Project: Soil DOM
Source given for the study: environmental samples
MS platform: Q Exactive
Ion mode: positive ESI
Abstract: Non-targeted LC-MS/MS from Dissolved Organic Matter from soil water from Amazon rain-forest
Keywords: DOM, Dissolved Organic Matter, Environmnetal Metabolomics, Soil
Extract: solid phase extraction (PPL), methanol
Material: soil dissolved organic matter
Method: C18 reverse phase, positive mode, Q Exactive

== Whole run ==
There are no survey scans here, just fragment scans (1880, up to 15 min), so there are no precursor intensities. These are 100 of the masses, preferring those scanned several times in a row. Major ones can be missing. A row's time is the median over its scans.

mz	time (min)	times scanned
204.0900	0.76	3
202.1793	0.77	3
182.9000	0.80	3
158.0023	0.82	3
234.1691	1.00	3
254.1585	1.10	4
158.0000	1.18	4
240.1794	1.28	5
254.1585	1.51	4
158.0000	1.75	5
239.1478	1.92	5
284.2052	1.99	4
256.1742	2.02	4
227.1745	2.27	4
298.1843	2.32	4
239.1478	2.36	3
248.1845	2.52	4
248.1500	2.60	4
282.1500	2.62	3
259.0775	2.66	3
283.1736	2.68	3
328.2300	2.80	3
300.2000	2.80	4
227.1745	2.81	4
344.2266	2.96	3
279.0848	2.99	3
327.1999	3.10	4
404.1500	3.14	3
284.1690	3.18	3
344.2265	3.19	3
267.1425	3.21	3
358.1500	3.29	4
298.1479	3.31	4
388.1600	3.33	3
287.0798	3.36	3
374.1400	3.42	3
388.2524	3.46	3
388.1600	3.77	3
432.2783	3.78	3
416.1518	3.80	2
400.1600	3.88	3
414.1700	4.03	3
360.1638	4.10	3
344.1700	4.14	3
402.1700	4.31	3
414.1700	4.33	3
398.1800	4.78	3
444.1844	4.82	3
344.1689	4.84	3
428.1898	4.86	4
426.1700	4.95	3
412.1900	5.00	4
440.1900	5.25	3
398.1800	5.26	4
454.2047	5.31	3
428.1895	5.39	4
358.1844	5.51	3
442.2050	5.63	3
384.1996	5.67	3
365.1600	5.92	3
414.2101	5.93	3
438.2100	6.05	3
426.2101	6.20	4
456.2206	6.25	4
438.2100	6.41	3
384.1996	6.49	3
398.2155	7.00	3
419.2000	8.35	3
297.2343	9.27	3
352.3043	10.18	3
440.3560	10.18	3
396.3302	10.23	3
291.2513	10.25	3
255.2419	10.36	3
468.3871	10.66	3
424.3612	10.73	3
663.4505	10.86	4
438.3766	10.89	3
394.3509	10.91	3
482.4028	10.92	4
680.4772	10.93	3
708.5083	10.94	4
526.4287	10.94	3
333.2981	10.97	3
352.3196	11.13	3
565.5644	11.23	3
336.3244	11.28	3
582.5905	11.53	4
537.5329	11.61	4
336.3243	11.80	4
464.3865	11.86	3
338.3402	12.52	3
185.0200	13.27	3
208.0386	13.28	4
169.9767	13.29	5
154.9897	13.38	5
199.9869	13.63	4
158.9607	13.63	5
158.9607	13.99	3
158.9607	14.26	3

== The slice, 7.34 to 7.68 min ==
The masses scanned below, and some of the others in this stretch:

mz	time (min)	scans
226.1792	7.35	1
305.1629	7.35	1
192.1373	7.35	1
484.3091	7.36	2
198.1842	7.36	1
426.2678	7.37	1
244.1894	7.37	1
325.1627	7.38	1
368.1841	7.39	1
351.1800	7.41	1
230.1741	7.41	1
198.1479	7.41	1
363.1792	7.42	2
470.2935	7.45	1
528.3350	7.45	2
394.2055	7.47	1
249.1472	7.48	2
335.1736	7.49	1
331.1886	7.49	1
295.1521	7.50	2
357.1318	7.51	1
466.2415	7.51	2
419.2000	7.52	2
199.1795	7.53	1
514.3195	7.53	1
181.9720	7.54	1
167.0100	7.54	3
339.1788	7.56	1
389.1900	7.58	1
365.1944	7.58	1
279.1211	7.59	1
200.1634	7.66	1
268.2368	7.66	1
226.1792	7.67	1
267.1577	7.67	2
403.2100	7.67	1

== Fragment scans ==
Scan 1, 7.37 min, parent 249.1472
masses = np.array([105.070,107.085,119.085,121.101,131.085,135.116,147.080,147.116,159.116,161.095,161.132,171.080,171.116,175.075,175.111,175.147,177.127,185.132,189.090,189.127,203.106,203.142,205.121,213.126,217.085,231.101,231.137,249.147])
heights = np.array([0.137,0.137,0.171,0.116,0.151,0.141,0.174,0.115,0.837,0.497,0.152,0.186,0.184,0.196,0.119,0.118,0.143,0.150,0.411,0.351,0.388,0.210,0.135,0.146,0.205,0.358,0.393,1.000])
Assigned ions: 161.095 C11H13O+, 159.116 C12H15+. Composition C15H21O3+; not identified further.
Chance of each structure for C15H20O3 [M+H]+: parthenolide, C=C1C(=O)OC2C1CCC(C)=CCCC1(C)OC21 0.29 | Damsin, C=C1C(=O)OC2C1CCC(C)C1CCC(=O)C12C 0.06 | Rupestonic acid, C=C(C(=O)O)C1CCC(C)C2CC(=O)C(C)=C2C1 0.04 | Terrecyclic Acid, C=C1C(=O)CC2C3CCC(C(=O)O)C12CC3(C)C 0.03 | something else 0.58

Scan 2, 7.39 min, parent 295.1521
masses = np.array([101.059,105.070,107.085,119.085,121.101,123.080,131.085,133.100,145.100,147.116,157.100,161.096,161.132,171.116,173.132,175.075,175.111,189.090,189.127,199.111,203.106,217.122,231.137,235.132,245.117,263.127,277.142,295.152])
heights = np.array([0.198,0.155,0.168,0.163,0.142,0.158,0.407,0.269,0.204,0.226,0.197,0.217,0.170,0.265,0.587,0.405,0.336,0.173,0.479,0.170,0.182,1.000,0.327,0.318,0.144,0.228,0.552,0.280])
C16H23O5+; most likely C16H22O5 as [M+H]+. No structure assigned.

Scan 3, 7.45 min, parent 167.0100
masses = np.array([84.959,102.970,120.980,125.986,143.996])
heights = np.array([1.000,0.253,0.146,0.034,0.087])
Likely calcium adduct ion: CaC3H8N2O2Na+.

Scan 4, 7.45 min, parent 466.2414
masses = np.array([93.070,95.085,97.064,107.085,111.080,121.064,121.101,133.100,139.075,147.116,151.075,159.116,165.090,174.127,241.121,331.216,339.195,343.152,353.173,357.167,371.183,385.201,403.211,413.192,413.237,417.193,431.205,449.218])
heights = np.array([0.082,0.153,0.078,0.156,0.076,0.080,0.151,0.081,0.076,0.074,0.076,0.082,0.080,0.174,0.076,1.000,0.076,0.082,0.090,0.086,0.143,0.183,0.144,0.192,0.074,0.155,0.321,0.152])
Best ion formula, uncertain: C24H36NO8+.

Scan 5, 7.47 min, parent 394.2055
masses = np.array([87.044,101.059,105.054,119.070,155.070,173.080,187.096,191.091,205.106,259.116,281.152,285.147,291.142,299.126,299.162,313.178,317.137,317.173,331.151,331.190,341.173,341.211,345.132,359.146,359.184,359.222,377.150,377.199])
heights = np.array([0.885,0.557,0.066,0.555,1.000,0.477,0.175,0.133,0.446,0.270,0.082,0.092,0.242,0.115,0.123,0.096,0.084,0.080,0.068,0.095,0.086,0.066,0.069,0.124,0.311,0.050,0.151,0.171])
C17H32NO9+; most likely C17H28O9 as [M+NH4]+. No structure assigned. Class: Carboxylic acids and derivatives.

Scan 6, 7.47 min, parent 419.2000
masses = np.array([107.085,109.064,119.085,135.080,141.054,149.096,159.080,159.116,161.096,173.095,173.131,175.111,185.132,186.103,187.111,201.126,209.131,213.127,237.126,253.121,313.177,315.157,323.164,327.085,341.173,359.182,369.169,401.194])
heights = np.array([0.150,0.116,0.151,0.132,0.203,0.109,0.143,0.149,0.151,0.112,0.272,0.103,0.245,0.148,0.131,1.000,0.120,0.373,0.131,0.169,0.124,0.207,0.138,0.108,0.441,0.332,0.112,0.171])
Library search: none. Formula: undetermined. By mass alone: 173.131 C13H17+, 159.116 C12H15+, 141.054 C7H9O3+, 119.085 C9H11+, 107.085 C8H11+.

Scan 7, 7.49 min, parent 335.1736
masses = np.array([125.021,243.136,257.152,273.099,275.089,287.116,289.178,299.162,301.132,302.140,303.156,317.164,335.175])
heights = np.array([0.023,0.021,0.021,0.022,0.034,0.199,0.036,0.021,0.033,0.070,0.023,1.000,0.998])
Peaks explained: 317.164 C21H21N2O+, 287.116 C19H15N2O+. C21H23N2O2+; most likely C21H22N2O2 as [M+H]+. No structure assigned.

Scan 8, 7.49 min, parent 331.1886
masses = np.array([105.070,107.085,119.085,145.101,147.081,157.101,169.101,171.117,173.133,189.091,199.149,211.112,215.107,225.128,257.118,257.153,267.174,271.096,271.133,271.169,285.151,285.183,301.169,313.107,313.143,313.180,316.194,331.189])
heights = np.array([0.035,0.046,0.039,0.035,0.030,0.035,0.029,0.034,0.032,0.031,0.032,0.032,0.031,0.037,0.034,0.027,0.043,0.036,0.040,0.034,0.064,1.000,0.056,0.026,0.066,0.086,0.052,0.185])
Fragments: 285.183 C19H25O2+, 267.174 C19H23O+, 107.085 C8H11+. Composition C20H27O4+; not identified further.
Chance of each structure for C20H26O4 [M+H]+: Carnosol, CC(C)c1cc2c(c(O)c1O)C13CCCC(C)(C)C1CC2OC3=O 0.19 | something else 0.81

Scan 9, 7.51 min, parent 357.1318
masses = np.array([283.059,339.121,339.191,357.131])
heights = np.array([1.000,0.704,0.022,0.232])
Peaks explained: 339.121 C20H19O5+, 283.059 C16H11O5+. Composition C20H21O6+; not identified further.

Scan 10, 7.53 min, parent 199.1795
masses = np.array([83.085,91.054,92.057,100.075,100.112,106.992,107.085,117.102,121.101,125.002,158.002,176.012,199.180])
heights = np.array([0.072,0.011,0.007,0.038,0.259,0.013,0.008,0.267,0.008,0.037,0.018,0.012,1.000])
C11H23N2O+; most likely C11H22N2O as [M+H]+. No structure assigned.

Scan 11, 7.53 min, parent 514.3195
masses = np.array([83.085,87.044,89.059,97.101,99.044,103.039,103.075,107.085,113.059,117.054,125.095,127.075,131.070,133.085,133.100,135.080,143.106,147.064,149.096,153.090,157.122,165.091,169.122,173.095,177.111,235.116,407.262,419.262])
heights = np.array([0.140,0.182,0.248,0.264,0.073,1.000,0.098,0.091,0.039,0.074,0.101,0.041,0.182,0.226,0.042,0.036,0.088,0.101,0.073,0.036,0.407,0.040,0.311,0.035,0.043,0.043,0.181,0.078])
Best ion formula, uncertain: C23H48NO11+.
Chance of each structure for C23H44O11 [M+NH4]+: CCCCCCC(=O)OCCOCCOCCOCCOCCOCCOCCOCC(=O)O 0.13 | CCOC(=O)CCOCCOCCOCCOCCOCCOCCOCC(=O)OC(C)(C)C 0.04 | C=CCOCCOCCOCCOCCOCCOCCOCCOCCOCCC(=O)OC 0.03 | something else 0.80

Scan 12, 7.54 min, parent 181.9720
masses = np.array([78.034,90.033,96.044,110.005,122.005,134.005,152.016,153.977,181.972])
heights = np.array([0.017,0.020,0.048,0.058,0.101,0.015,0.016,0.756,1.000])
C7H4NOS2+; most likely C7H3NOS2 as [M+H]+. No structure assigned.

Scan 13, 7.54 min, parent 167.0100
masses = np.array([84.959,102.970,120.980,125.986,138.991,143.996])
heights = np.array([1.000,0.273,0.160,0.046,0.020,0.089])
Likely calcium adduct ion: CaC3H8N2O2Na+.

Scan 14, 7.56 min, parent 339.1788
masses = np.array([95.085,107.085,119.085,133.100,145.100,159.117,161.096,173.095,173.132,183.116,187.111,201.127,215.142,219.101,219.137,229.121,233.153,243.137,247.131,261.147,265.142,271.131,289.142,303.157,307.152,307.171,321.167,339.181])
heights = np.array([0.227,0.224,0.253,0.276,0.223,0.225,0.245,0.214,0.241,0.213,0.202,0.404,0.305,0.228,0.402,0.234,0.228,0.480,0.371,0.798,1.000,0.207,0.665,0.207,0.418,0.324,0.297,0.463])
C18H27O6+; most likely C18H26O6 as [M+H]+. No structure assigned.

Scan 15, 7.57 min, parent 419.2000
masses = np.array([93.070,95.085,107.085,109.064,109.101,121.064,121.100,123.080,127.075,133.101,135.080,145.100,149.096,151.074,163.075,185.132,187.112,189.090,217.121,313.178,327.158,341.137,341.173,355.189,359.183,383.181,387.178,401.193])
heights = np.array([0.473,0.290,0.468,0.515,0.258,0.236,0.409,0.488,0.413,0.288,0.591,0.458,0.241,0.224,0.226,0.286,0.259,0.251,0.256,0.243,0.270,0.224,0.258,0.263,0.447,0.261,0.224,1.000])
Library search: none. Formula: undetermined. By mass alone: 135.080 C9H11O+, 123.080 C8H11O+, 109.064 C7H9O+, 107.085 C8H11+, 93.070 C7H9+.

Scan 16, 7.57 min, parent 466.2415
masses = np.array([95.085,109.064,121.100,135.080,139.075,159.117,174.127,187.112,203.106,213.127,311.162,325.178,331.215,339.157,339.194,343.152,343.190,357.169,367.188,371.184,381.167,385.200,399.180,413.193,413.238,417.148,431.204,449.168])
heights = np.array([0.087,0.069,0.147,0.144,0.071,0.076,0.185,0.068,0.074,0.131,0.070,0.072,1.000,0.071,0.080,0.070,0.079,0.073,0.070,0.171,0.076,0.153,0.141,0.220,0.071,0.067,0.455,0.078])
Best ion formula, uncertain: C24H36NO8+.

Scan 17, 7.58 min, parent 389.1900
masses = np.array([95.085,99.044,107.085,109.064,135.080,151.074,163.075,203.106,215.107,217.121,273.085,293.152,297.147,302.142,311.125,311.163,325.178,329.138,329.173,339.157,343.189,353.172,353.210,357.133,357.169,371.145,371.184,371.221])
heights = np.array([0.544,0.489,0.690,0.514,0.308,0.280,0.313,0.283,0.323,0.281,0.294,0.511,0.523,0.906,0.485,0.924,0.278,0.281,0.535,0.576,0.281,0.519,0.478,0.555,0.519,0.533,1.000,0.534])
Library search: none. Formula: undetermined. By mass alone: 135.080 C9H11O+, 109.064 C7H9O+, 107.085 C8H11+, 99.044 C5H7O2+, 95.085 C7H11+.

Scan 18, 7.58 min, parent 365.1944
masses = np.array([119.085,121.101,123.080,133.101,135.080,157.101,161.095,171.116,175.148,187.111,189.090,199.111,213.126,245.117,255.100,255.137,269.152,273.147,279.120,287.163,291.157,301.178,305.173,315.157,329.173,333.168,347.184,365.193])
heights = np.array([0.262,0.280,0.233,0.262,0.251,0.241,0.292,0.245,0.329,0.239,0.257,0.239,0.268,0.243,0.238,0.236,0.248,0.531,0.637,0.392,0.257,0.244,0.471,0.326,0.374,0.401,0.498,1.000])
Assigned product ions: 347.184 C20H27O5+, 333.168 C19H25O5+, 329.173 C20H25O4+, 305.173 C18H25O4+, 287.163 C18H23O3+, 273.147 C17H21O3+. Composition C20H29O6+; not identified further.

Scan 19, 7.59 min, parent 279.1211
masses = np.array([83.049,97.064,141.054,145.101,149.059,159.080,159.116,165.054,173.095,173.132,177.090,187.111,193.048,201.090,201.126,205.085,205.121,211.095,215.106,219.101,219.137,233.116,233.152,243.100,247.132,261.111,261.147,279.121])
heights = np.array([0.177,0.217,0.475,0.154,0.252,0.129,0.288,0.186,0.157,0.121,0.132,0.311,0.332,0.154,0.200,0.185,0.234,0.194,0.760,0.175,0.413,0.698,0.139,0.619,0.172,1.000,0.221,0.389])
Composition C15H19O5+; not identified further.

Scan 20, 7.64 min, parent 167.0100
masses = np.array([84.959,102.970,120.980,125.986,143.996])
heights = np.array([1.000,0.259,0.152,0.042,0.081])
Likely calcium adduct ion: CaC3H8N2O2Na+.

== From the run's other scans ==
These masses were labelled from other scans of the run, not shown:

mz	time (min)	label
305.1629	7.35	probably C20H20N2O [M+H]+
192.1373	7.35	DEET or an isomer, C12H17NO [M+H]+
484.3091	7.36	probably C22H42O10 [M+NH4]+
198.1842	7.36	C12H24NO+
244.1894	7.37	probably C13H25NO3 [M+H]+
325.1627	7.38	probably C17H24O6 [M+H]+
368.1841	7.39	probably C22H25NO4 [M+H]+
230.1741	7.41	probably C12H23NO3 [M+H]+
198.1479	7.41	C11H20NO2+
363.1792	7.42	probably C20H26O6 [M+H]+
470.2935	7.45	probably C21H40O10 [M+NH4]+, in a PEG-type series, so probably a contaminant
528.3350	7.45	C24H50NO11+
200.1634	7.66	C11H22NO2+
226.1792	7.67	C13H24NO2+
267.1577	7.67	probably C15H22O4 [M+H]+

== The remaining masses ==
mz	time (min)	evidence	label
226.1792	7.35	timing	probably [M+H-H2O]+ of the molecule that gives 244.1894 (C13H25NO3)
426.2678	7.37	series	probably an ethoxylated polymer, in a series 44.026 Da apart in neutral mass
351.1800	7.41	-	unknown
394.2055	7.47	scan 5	probably C17H28O9 [M+NH4]+
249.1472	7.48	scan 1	C15H21O3+
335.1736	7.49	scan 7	probably C21H22N2O2 [M+H]+
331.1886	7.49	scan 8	C20H27O4+
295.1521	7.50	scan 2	probably C16H22O5 [M+H]+
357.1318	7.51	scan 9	C20H21O6+
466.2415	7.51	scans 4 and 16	tentatively C24H36NO8+
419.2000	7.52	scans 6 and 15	unknown
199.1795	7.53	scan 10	probably C11H22N2O [M+H]+
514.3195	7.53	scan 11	tentatively C23H48NO11+, in a PEG-type series, so probably a contaminant
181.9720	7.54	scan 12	probably C7H3NOS2 [M+H]+
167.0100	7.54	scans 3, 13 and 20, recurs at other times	probably a calcium adduct ion (perhaps background, or a peak's tail)
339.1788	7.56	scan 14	probably C18H26O6 [M+H]+
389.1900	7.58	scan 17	unknown
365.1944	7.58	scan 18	C20H29O6+
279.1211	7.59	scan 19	C15H19O5+
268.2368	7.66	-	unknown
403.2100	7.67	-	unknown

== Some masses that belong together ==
- At 7.37 min, 2 masses probably come from one molecule, C13H25NO3: 244.1894 [M+H]+ and 226.1792 [M+H-H2O]+.